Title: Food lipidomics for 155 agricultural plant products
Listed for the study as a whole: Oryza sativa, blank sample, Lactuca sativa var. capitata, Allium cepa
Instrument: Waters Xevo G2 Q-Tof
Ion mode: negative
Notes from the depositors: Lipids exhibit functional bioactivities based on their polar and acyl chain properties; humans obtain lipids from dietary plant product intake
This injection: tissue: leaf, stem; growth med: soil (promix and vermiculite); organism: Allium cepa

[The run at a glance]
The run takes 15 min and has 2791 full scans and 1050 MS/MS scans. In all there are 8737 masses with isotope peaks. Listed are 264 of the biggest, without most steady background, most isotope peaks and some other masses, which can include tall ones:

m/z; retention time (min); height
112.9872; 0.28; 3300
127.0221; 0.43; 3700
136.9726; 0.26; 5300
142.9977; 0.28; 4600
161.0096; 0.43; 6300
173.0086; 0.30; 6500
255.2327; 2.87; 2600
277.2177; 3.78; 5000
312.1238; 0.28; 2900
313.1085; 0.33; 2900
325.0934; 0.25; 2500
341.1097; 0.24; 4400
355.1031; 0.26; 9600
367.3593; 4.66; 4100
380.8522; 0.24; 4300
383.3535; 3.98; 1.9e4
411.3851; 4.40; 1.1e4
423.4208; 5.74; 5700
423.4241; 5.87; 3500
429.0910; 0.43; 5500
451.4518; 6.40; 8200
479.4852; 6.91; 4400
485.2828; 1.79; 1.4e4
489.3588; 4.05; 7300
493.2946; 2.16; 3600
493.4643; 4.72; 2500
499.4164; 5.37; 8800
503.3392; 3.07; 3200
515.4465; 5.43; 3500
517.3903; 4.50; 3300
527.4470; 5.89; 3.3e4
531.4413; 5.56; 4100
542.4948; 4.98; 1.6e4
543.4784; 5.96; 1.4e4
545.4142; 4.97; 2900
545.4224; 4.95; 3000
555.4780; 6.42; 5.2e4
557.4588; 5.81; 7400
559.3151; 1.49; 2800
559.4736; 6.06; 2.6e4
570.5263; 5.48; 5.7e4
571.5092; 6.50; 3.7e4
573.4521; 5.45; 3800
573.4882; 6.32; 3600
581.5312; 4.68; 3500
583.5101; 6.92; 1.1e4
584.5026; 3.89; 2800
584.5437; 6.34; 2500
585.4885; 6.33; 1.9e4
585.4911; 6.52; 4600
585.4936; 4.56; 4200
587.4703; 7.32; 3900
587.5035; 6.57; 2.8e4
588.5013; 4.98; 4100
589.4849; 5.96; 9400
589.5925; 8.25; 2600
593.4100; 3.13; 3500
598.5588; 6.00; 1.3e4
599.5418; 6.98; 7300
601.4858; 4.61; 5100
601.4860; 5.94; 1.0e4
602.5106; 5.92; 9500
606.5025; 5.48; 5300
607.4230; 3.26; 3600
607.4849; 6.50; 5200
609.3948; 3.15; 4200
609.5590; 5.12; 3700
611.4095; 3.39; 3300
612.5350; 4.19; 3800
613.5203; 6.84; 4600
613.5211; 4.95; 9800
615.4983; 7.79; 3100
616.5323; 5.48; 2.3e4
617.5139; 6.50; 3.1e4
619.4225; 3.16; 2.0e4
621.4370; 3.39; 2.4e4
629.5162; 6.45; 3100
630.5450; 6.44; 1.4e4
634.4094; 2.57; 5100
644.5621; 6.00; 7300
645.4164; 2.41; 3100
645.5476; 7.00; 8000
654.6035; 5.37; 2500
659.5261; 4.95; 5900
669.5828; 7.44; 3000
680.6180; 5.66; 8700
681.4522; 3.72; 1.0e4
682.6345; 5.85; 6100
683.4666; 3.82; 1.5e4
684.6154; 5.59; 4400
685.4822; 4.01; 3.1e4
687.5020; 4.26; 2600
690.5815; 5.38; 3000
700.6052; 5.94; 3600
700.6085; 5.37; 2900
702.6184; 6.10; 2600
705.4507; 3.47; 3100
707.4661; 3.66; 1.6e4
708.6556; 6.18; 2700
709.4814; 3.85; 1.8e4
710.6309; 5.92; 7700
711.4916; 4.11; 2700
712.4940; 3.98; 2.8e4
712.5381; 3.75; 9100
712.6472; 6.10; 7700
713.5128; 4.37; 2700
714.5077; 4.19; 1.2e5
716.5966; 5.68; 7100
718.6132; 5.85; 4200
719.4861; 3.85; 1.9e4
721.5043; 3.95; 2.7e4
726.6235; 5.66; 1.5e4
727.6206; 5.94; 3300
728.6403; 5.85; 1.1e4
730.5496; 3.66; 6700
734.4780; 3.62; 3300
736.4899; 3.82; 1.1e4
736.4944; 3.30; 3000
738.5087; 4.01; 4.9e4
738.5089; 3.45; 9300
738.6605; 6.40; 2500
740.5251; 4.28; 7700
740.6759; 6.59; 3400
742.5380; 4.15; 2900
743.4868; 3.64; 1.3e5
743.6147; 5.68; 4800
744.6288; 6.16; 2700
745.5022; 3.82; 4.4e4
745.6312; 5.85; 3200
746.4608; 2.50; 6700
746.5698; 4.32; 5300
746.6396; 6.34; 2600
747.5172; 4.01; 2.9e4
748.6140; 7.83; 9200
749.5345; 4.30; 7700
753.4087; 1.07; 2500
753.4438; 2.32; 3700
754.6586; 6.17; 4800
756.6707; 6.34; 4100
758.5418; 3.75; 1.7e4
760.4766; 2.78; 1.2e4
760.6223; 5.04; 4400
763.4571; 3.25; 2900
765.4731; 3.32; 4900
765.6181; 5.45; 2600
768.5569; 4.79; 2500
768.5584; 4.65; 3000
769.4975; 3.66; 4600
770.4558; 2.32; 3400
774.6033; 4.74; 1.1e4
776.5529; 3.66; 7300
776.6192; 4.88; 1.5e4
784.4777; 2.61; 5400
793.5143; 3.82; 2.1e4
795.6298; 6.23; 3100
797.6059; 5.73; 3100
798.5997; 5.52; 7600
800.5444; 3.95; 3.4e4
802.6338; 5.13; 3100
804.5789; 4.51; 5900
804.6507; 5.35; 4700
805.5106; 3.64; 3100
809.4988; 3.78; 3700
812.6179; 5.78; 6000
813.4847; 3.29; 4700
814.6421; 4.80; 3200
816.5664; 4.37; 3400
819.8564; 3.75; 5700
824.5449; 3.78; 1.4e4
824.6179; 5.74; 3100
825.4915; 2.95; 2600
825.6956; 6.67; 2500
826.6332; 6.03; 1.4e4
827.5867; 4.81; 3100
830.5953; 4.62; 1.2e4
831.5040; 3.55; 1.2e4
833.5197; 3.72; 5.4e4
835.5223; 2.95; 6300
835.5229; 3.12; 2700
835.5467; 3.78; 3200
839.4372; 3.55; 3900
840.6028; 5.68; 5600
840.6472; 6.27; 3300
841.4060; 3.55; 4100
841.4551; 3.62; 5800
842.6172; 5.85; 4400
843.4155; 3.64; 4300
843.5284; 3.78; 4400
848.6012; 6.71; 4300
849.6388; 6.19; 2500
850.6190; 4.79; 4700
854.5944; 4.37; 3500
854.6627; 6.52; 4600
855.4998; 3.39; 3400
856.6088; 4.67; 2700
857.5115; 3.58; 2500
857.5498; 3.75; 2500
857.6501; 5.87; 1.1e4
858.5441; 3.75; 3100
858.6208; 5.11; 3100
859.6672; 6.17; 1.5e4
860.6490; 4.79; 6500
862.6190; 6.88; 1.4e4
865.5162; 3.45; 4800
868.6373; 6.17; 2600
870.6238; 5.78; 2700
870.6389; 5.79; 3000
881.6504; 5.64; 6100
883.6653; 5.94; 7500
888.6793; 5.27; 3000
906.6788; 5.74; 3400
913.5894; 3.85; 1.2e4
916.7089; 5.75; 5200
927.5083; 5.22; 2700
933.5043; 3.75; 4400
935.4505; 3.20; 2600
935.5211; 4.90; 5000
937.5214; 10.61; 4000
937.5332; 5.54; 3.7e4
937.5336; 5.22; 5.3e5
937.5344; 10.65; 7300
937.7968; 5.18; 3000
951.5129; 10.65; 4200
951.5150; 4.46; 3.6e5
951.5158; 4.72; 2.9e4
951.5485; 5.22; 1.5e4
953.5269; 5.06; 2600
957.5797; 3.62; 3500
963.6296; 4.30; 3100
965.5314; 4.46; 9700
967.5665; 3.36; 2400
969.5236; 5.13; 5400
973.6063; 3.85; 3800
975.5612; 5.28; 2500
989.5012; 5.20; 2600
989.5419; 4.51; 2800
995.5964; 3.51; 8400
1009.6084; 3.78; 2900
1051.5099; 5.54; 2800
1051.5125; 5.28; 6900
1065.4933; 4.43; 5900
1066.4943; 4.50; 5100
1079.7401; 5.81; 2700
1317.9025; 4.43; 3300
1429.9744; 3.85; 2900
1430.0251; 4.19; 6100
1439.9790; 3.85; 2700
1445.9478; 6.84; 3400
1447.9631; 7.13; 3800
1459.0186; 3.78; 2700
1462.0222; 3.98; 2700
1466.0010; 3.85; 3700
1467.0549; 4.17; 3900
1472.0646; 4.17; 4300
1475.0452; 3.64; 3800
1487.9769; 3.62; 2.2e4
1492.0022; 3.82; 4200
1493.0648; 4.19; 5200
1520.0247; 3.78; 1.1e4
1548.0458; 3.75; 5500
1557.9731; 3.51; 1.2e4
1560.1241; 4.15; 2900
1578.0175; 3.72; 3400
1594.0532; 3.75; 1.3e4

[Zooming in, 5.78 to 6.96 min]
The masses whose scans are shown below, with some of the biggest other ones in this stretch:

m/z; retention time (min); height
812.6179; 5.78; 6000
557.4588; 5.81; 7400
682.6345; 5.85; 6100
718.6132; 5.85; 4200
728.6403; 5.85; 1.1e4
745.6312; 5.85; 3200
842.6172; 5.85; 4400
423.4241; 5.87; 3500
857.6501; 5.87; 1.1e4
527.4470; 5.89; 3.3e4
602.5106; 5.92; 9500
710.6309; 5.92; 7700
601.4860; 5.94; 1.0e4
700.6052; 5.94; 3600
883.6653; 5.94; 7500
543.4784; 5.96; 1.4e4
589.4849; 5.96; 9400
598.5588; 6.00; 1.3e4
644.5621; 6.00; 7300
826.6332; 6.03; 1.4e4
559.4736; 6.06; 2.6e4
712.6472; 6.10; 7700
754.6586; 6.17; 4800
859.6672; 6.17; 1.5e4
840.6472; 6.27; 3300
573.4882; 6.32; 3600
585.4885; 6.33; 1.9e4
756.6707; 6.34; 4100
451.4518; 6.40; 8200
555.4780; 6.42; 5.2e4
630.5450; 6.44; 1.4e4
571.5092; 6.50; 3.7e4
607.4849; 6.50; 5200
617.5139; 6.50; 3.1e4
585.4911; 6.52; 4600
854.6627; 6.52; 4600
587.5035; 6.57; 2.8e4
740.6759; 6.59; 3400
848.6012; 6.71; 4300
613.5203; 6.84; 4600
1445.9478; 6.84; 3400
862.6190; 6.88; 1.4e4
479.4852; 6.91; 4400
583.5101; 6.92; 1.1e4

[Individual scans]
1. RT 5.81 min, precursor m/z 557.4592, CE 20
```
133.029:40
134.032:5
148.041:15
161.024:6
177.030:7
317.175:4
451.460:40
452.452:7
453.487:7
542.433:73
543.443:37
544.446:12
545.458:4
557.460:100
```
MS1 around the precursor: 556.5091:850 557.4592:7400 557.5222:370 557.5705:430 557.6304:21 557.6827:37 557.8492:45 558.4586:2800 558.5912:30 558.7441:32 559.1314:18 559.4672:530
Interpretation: Tentatively hexacosyl (E)-3-(4-hydroxy-3-methoxyphenyl)prop-2-enoate, CCCCCCCCCCCCCCCCCCCCCCCCCCOC(=O)C=Cc1ccc(O)c(OC)c1 or a related isomer (C36H62O4, [M-H]-). Estimated probability 0.50.
Candidates for C36H62O4 [M-H]-, with the chance of each: hexacosyl (E)-3-(4-hydroxy-3-methoxyphenyl)prop-2-enoate, CCCCCCCCCCCCCCCCCCCCCCCCCCOC(=O)C=Cc1ccc(O)c(OC)c1 40%; hexacosyl (E)-3-(3-hydroxy-4-methoxyphenyl)prop-2-enoate, CCCCCCCCCCCCCCCCCCCCCCCCCCOC(=O)C=Cc1ccc(OC)c(O)c1 7%; not listed 53%
Peaks: 133.029 = C8H5O2-; 161.024 = C9H5O3-; 317.175 = C19H25O4-; 542.433 = C35H58O4-•; 543.443 = C35H59O4- loss of CH2; 557.460 = precursor

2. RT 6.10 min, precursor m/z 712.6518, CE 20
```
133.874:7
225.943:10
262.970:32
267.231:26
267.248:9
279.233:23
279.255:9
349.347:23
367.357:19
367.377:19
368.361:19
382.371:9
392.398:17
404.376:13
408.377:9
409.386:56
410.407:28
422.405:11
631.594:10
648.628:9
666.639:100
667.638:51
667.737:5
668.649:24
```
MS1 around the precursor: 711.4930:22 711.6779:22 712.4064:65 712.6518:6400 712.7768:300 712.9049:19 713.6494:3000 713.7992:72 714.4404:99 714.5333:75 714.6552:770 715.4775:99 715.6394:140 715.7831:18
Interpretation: The ion is C43H86NO6-. A better scan would help confirm this. Much of the strong signal is not assigned to this ion.

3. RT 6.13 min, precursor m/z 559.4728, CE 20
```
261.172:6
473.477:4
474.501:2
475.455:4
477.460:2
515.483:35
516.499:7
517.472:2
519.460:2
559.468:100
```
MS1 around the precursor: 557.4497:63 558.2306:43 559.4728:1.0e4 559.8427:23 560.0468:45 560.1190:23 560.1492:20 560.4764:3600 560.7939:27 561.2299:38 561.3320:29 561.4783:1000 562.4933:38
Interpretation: Ion formula probably C36H63O4-. Estimated probability 0.75.
Peaks: 515.483 = C35H63O2- loss of CO2; 559.468 = precursor

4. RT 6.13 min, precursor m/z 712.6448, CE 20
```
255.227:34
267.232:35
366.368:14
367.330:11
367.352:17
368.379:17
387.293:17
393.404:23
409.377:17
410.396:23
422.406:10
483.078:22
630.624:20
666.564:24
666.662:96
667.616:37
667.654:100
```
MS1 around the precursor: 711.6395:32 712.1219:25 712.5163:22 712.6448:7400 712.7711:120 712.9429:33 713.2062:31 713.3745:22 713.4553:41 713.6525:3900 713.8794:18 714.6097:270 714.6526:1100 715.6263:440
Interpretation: The ion is C43H86NO6-. A better scan would help confirm this.

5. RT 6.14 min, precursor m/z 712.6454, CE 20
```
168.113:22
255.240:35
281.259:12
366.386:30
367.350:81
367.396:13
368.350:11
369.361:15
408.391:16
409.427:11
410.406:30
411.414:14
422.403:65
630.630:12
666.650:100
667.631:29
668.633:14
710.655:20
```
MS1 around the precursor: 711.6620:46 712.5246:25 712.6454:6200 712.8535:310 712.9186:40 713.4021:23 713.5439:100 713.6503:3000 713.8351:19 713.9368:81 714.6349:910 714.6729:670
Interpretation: The ion is C43H86NO6-.

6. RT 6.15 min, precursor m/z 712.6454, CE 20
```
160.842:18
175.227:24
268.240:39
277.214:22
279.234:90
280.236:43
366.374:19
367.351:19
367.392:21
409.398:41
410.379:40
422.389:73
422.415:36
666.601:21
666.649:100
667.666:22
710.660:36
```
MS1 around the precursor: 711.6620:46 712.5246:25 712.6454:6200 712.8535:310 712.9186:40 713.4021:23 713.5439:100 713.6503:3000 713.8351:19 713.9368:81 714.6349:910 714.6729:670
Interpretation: Ion formula probably C43H86NO6-.

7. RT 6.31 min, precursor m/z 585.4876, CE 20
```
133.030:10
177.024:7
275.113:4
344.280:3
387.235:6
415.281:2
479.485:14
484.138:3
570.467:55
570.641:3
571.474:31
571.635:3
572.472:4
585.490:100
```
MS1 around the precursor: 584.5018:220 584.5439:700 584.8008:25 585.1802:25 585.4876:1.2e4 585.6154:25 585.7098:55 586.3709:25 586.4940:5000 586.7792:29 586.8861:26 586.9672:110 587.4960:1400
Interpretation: Tentatively octacosyl (E)-3-(4-hydroxy-3-methoxyphenyl)prop-2-enoate, CCCCCCCCCCCCCCCCCCCCCCCCCCCCOC(=O)C=Cc1ccc(O)c(OC)c1 or a related isomer (C38H66O4, [M-H]-). Estimated probability 0.50.
Peaks: 133.030 = C8H5O2-; 570.467 = C37H62O4-•; 571.474 = C37H63O4- loss of CH2; 585.490 = precursor

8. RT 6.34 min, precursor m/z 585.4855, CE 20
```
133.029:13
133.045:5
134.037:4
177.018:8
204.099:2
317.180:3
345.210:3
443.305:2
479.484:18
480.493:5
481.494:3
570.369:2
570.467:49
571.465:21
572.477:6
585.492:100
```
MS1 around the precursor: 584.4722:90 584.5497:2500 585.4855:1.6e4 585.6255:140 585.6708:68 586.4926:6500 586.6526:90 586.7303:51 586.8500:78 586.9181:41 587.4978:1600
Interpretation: C38H65O4-; most likely C38H66O4 as [M-H]-. No structure assigned. Estimated probability 0.93.
Candidates for C38H66O4 [M-H]-, with the chance of each: octacosyl (E)-3-(4-hydroxy-3-methoxyphenyl)prop-2-enoate, CCCCCCCCCCCCCCCCCCCCCCCCCCCCOC(=O)C=Cc1ccc(O)c(OC)c1 54%; Erythrinasinate A, CCCCCCCCCCCCCCCCCCCCCCCCCCCCOC(=O)C=Cc1ccc(OC)c(O)c1 3%; not listed 43%
Peaks: 133.029 = C8H5O2-; 570.467 = C37H62O4-•; 572.477 = C37H64O4-•; 585.492 = precursor

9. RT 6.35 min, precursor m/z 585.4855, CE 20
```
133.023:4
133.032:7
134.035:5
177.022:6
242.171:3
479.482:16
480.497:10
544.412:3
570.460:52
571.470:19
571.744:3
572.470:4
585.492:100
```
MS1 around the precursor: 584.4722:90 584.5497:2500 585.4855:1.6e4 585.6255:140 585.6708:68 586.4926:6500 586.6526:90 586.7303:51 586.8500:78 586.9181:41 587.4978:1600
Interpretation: The ion is C38H65O4-. A better scan would help confirm this.

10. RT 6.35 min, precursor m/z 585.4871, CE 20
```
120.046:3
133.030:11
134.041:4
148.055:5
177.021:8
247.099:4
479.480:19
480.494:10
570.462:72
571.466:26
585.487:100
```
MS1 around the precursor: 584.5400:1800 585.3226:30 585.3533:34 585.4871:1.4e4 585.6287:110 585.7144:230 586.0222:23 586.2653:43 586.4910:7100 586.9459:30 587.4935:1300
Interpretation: C38H65O4-; most likely C38H66O4 as [M-H]-. No structure assigned. A better scan would help confirm this. Estimated probability 0.92.
Candidates for C38H66O4 [M-H]-, with the chance of each: octacosyl (E)-3-(4-hydroxy-3-methoxyphenyl)prop-2-enoate, CCCCCCCCCCCCCCCCCCCCCCCCCCCCOC(=O)C=Cc1ccc(O)c(OC)c1 48%; Erythrinasinate A, CCCCCCCCCCCCCCCCCCCCCCCCCCCCOC(=O)C=Cc1ccc(OC)c(O)c1 3%; not listed 49%
Peaks: 133.030 = C8H5O2-; 247.099 = C14H15O4-; 570.462 = C37H62O4-•; 585.487 = precursor

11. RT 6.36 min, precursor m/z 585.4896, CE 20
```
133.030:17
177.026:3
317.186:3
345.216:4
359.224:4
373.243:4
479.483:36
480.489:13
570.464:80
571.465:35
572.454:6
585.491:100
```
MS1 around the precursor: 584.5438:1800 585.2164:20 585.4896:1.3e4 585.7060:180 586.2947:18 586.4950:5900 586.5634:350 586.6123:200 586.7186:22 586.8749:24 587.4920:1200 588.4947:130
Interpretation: C38H65O4-; most likely C38H66O4 as [M-H]-. No structure assigned. A better scan would help confirm this. Estimated probability 0.92.
Candidates for C38H66O4 [M-H]-, with the chance of each: octacosyl (E)-3-(4-hydroxy-3-methoxyphenyl)prop-2-enoate, CCCCCCCCCCCCCCCCCCCCCCCCCCCCOC(=O)C=Cc1ccc(O)c(OC)c1 48%; Erythrinasinate A, CCCCCCCCCCCCCCCCCCCCCCCCCCCCOC(=O)C=Cc1ccc(OC)c(O)c1 3%; not listed 49%
Peaks: 133.030 = C8H5O2-; 359.224 = C22H31O4-; 570.464 = C37H62O4-•; 585.491 = precursor

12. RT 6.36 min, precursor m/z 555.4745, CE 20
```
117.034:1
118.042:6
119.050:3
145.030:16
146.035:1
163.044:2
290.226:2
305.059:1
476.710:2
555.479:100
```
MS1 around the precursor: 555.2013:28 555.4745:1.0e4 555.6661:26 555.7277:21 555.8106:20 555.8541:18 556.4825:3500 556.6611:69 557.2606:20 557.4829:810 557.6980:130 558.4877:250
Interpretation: Likely octacosyl 3-(4-hydroxyphenyl)prop-2-enoate, CCCCCCCCCCCCCCCCCCCCCCCCCCCCOC(=O)C=Cc1ccc(O)cc1 or a close isomer (C37H64O3, [M-H]-). Estimated probability 0.71.
Peaks: 117.034 = C8H5O-; 118.042 = C8H6O-•; 119.050 = C8H7O-; 145.030 = C9H5O2-; 290.226 = C19H30O2-•; 555.479 = precursor

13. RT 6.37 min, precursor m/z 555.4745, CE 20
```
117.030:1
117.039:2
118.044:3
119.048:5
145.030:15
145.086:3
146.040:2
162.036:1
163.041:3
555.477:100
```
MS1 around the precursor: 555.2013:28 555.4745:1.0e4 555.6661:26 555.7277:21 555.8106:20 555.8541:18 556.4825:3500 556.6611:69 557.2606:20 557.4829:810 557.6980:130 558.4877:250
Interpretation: Tentatively octacosyl 3-(4-hydroxyphenyl)prop-2-enoate, CCCCCCCCCCCCCCCCCCCCCCCCCCCCOC(=O)C=Cc1ccc(O)cc1 or a related isomer (C37H64O3, [M-H]-). Estimated probability 0.64. Class: Cinnamic acids and derivatives. A better scan would help confirm this.
Peaks: 145.030 = C9H5O2-; 145.086 = C7H13O3-; 555.477 = precursor

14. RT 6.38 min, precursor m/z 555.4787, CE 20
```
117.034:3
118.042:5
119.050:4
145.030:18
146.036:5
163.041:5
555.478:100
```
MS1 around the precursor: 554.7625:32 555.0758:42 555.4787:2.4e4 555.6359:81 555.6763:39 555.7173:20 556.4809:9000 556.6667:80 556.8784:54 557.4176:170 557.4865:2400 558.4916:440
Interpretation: Likely octacosyl 3-(4-hydroxyphenyl)prop-2-enoate, CCCCCCCCCCCCCCCCCCCCCCCCCCCCOC(=O)C=Cc1ccc(O)cc1 or a close isomer (C37H64O3, [M-H]-). Estimated probability 0.72.
Peaks: 117.034 = C8H5O-; 118.042 = C8H6O-•; 119.050 = C8H7O-; 145.030 = C9H5O2-; 555.478 = precursor

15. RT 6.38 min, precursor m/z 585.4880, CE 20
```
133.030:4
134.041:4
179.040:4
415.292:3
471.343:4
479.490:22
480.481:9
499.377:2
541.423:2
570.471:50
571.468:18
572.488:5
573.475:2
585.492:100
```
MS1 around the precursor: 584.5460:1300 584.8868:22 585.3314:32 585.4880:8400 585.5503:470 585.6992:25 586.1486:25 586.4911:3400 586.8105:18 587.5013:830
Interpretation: Ion formula probably C38H65O4-.

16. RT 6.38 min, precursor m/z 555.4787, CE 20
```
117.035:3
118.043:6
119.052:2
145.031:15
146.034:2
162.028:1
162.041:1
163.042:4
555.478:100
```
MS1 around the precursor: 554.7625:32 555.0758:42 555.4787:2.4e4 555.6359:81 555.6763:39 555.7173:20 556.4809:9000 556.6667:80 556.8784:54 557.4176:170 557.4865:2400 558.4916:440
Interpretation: The ion is C37H63O3-. A better scan would help confirm this.

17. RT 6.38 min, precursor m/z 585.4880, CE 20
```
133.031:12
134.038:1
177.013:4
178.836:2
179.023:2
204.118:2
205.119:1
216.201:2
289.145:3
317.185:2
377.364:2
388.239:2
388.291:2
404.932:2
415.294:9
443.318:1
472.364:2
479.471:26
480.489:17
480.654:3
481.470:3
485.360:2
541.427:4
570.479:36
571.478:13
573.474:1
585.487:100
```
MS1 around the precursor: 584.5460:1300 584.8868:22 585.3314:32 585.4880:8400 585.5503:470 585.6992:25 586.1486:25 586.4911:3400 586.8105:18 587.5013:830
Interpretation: The ion is C38H65O4-. A better scan would help confirm this.

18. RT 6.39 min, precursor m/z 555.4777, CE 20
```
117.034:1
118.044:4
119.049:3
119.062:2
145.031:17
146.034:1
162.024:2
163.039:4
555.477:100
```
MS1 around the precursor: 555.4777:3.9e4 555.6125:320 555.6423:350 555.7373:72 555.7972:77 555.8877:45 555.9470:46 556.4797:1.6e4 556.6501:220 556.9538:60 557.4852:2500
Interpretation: The ion is C37H63O3-. A better scan would help confirm this.

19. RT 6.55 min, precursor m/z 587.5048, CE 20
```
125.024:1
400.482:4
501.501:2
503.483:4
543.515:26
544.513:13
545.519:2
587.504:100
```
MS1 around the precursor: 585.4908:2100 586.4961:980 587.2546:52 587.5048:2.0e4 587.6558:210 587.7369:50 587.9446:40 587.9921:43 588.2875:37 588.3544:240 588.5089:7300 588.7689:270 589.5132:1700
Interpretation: C38H67O4-; most likely C38H68O4 as [M-H]-. No structure assigned. Estimated probability 0.99.
Candidates for C38H68O4 [M-H]-, with the chance of each: CCCCCCCCCCCCCCCCCCCCCCCCCCCCCCCC(=O)c1c(O)cc(O)cc1O (in silico) 11%; not listed 89%
Peaks: 125.024 = C6H5O3-; 501.501 = C35H65O- loss of C3H2O3; 503.483 = C34H63O2- loss of C4H4O2; 543.515 = C37H67O2- loss of CO2; 587.504 = precursor

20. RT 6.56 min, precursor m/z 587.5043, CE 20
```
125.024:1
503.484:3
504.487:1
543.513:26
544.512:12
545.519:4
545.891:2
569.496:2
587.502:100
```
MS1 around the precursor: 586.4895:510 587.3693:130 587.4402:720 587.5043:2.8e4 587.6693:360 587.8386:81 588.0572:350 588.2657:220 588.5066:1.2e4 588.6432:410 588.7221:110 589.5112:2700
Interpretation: C38H67O4-; most likely C38H68O4 as [M-H]-. No structure assigned. Estimated probability 0.99. Class: Organooxygen compounds.
Candidates for C38H68O4 [M-H]-, with the chance of each: CCCCCCCCCCCCCCCCCCCCCCCCCCCCCCCC(=O)c1c(O)cc(O)cc1O (in silico) 11%; not listed 89%
Peaks: 125.024 = C6H5O3-; 503.484 = C34H63O2- loss of C4H4O2; 543.513 = C37H67O2- loss of CO2; 569.496 = C38H65O3- loss of H2O; 587.502 = precursor

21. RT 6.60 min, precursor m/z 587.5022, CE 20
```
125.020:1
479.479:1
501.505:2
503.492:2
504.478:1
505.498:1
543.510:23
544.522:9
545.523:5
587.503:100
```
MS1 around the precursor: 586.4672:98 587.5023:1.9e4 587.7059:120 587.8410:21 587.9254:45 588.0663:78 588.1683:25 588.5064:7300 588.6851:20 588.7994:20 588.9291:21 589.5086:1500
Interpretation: C38H67O4-; most likely C38H68O4 as [M-H]-. No structure assigned. Estimated probability 0.99.
Candidates for C38H68O4 [M-H]-, with the chance of each: CCCCCCCCCCCCCCCCCCCCCCCCCCCCCCCC(=O)c1c(O)cc(O)cc1O (in silico) 11%; not listed 89%
Peaks: 479.479 = C32H63O2-; 501.505 = C35H65O- loss of C3H2O3; 505.498 = C34H65O2- loss of C4H2O2; 543.510 = C37H67O2- loss of CO2; 587.503 = precursor

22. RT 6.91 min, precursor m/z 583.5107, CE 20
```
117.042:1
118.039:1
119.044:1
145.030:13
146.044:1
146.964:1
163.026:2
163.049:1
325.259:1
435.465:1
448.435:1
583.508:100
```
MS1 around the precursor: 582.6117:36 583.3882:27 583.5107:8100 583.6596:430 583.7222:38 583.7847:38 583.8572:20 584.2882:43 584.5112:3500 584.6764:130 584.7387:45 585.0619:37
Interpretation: C39H67O3-; most likely C39H68O3 as [M-H]-. No structure assigned. Estimated probability 0.95. Class: Cinnamic acids and derivatives.
Candidates for C39H68O3 [M-H]-, with the chance of each: triacontyl 3-(4-hydroxyphenyl)prop-2-enoate, CCCCCCCCCCCCCCCCCCCCCCCCCCCCCCOC(=O)C=Cc1ccc(O)cc1 46%; not listed 54%
Peaks: 145.030 = C9H5O2-; 583.508 = precursor

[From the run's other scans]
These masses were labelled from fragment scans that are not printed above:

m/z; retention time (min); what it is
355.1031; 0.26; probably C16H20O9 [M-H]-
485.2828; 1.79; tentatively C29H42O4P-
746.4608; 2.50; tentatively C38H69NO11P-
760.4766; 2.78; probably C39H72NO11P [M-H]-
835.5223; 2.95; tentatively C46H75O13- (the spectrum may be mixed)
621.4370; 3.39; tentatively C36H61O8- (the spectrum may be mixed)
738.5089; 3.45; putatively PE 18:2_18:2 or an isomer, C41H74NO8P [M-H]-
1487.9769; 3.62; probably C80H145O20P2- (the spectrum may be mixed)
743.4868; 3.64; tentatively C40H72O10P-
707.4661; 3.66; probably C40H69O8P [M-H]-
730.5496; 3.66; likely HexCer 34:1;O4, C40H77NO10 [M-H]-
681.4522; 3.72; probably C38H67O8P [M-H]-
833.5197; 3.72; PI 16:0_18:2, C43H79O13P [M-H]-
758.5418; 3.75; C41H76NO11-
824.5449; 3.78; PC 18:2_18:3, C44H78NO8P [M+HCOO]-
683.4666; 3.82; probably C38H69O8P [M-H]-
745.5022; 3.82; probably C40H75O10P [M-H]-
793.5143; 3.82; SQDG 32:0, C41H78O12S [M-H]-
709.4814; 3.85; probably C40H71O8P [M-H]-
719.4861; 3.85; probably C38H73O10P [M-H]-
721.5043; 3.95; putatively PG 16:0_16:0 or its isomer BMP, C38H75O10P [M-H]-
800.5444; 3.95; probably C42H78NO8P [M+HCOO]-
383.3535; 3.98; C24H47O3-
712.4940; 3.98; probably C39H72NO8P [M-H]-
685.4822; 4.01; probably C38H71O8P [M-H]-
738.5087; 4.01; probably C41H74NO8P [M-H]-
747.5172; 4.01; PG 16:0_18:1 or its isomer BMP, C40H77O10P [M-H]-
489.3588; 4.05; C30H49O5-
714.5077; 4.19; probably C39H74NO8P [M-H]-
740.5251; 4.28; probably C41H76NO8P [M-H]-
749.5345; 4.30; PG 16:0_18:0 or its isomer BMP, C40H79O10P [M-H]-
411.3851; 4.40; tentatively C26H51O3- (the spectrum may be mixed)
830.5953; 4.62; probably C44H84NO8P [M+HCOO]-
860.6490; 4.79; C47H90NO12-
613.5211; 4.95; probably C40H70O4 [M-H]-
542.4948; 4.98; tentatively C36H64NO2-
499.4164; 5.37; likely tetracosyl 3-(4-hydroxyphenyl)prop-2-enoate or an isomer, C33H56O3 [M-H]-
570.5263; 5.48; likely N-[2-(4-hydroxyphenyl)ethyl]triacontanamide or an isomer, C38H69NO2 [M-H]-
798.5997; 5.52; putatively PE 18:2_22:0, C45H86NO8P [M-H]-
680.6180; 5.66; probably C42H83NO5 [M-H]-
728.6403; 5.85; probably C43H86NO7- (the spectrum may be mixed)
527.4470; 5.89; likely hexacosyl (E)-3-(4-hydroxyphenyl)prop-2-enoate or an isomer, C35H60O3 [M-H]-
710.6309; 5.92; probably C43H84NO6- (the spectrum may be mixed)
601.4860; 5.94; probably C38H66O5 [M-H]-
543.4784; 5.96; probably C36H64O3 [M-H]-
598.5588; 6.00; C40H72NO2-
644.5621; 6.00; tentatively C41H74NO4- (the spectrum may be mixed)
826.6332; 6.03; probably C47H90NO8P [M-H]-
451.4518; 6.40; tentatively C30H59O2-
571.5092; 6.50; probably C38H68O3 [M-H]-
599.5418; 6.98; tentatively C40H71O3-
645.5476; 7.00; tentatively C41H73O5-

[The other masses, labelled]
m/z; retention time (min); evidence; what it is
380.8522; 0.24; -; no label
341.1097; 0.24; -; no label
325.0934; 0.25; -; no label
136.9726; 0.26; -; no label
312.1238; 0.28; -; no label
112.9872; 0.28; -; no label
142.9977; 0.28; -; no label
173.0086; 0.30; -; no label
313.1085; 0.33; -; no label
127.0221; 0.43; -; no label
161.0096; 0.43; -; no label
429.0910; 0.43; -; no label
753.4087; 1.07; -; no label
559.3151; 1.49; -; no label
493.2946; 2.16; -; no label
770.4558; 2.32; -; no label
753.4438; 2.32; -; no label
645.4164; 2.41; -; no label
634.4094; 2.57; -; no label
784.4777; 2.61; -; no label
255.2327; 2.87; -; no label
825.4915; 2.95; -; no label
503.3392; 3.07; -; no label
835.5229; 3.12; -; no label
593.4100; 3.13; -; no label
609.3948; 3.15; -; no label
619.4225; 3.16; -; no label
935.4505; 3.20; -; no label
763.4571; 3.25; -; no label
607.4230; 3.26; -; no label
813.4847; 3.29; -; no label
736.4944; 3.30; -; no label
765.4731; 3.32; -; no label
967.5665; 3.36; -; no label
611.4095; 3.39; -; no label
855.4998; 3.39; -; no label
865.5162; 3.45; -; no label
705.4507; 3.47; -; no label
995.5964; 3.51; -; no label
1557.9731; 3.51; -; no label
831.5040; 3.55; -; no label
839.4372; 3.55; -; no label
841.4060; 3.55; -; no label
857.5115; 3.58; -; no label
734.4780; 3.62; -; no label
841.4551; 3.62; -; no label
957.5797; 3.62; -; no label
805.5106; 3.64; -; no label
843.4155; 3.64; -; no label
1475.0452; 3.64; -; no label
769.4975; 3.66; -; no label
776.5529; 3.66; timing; probably [M+HCOO]- of the molecule that gives 730.5496 (likely HexCer 34:1;O4)
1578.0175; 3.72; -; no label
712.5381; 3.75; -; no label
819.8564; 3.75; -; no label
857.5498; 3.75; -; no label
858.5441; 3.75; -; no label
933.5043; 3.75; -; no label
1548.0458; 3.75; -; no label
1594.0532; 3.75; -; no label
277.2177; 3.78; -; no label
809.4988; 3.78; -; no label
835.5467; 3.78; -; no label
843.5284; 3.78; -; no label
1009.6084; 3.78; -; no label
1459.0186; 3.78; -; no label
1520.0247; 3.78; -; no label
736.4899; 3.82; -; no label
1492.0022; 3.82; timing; probably [2M-H]- of the molecule that gives 745.5022 (C40H75O10P)
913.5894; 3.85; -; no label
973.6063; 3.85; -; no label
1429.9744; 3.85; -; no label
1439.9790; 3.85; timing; probably [2M-H]- of the molecule that gives 719.4861 (C38H73O10P)
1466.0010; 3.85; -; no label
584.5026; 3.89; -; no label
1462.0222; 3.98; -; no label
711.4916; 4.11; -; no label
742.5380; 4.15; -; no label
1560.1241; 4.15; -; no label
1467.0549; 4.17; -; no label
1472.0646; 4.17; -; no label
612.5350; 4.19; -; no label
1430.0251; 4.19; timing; probably [2M-H]- of the molecule that gives 714.5077 (C39H74NO8P)
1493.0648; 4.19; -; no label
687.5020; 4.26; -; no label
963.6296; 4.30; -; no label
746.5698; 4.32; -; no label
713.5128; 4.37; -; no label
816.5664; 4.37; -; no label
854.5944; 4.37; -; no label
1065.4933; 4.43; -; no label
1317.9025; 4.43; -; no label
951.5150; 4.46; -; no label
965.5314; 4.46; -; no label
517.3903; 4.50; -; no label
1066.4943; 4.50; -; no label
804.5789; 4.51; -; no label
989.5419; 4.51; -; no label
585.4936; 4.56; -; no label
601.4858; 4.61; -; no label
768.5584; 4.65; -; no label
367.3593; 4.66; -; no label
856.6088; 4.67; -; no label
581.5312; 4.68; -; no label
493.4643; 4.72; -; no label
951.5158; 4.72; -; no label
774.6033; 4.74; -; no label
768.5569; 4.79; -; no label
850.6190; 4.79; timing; probably [M+Cl]- of the molecule that gives 860.6490 (C46H89NO10)
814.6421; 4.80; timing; probably [M-H]- of the molecule that gives 860.6490 (C46H89NO10)
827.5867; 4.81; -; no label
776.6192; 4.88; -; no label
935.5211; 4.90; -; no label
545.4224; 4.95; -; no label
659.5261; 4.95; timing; probably [M+HCOO]- of the molecule that gives 613.5211 (C40H70O4)
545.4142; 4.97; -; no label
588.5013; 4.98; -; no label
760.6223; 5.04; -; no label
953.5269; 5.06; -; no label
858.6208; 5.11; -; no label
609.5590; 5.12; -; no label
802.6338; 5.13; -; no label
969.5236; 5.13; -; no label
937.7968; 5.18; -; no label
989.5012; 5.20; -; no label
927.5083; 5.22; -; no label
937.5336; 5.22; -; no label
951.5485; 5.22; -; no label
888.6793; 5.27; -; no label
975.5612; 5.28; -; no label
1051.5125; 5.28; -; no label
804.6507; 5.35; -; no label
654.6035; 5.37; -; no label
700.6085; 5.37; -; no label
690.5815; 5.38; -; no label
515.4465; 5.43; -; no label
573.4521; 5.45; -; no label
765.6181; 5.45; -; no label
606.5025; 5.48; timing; probably [M+Cl]- of the molecule that gives 570.5263 (likely N-[2-(4-hydroxyphenyl)ethyl]triacontanamide or an isomer)
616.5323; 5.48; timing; probably [M+HCOO]- of the molecule that gives 570.5263 (likely N-[2-(4-hydroxyphenyl)ethyl]triacontanamide or an isomer)
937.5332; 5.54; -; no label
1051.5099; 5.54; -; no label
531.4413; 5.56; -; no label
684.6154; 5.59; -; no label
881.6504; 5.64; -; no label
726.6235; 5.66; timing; probably [M+HCOO]- of the molecule that gives 680.6180 (C42H83NO5)
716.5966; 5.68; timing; probably [M+Cl]- of the molecule that gives 680.6180 (C42H83NO5)
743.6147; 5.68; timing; probably [M+NO3]- of the molecule that gives 680.6180 (C42H83NO5)
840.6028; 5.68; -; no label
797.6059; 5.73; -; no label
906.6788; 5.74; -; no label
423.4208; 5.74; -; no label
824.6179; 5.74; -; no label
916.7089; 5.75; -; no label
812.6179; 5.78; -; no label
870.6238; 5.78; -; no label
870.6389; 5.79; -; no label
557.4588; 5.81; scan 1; tentatively hexacosyl (E)-3-(4-hydroxy-3-methoxyphenyl)prop-2-enoate or an isomer, C36H62O4 [M-H]-
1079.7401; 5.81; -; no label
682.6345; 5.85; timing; probably [M-H]- of the molecule that gives 728.6403 (C42H85NO5)
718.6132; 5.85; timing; probably [M+Cl]- of the molecule that gives 728.6403 (C42H85NO5)
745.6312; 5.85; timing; probably [M+NO3]- of the molecule that gives 728.6403 (C42H85NO5)
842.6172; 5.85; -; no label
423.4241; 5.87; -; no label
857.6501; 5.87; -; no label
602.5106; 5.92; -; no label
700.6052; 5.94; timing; probably [M+Cl]- of the molecule that gives 710.6309 (C42H83NO4)
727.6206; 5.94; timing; probably [M+NO3]- of the molecule that gives 710.6309 (C42H83NO4)
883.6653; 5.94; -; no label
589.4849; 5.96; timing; probably [M+HCOO]- of the molecule that gives 543.4784 (C36H64O3)
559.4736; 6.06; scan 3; tentatively C36H63O4-
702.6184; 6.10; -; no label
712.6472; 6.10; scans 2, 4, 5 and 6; probably C43H86NO6- (the spectrum may be mixed)
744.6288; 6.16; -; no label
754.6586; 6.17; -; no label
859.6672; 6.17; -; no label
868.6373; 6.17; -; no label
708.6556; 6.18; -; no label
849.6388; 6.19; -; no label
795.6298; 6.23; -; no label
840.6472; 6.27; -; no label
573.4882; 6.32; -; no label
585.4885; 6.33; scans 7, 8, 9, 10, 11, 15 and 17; tentatively octacosyl (E)-3-(4-hydroxy-3-methoxyphenyl)prop-2-enoate or an isomer, C38H66O4 [M-H]-
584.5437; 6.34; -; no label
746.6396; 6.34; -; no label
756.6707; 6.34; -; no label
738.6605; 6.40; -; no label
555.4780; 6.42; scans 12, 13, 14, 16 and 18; likely octacosyl 3-(4-hydroxyphenyl)prop-2-enoate or an isomer, C37H64O3 [M-H]-
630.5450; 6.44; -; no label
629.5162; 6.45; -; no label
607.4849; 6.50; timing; probably [M+Cl]- of the molecule that gives 571.5092 (C38H68O3)
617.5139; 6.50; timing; probably [M+HCOO]- of the molecule that gives 571.5092 (C38H68O3)
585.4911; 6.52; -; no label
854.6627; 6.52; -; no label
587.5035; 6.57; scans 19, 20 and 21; probably C38H68O4 [M-H]-
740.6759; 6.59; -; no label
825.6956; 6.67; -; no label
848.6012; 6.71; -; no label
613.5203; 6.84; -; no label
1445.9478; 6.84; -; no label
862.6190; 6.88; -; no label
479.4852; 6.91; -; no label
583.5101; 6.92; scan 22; probably C39H68O3 [M-H]-
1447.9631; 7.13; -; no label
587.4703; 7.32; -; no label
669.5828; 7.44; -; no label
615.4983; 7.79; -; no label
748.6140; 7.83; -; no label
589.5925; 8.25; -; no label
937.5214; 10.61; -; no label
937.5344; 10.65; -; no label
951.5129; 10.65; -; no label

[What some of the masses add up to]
- At 3.66 min, 2 masses probably come from one molecule, likely HexCer 34:1;O4 (C40H77NO10): 730.5496 [M-H]- and 776.5529 [M+HCOO]-.
- At 3.82 min, 2 masses probably come from one molecule, C40H75O10P: 745.5022 [M-H]- and 1492.0022 [2M-H]-.
- At 3.85 min, 2 masses probably come from one molecule, C38H73O10P: 719.4861 [M-H]- and 1439.9790 [2M-H]-.
- At 4.19 min, 2 masses probably come from one molecule, C39H74NO8P: 714.5077 [M-H]- and 1430.0251 [2M-H]-.
- At 4.79 min, 3 masses probably come from one molecule, C46H89NO10: 860.6490 [M+HCOO]-, 814.6421 [M-H]- and 850.6190 [M+Cl]-.
- At 4.95 min, 2 masses probably come from one molecule, C40H70O4: 613.5211 [M-H]- and 659.5261 [M+HCOO]-.
- At 5.48 min, 3 masses probably come from one molecule, likely N-[2-(4-hydroxyphenyl)ethyl]triacontanamide or an isomer (C38H69NO2): 570.5263 [M-H]-, 616.5323 [M+HCOO]- and 606.5025 [M+Cl]-.
- At 5.66 min, 4 masses probably come from one molecule, C42H83NO5: 680.6180 [M-H]-, 726.6235 [M+HCOO]-, 716.5966 [M+Cl]- and 743.6147 [M+NO3]-.
- At 5.85 min, 4 masses probably come from one molecule, C42H85NO5: 728.6403 [M+HCOO]-, 682.6345 [M-H]-, 718.6132 [M+Cl]- and 745.6312 [M+NO3]-.
- At 5.92 min, 3 masses probably come from one molecule, C42H83NO4: 710.6309 [M+HCOO]-, 700.6052 [M+Cl]- and 727.6206 [M+NO3]-.
- At 5.96 min, 2 masses probably come from one molecule, C36H64O3: 543.4784 [M-H]- and 589.4849 [M+HCOO]-.
- At 6.50 min, 3 masses probably come from one molecule, C38H68O3: 571.5092 [M-H]-, 617.5139 [M+HCOO]- and 607.4849 [M+Cl]-.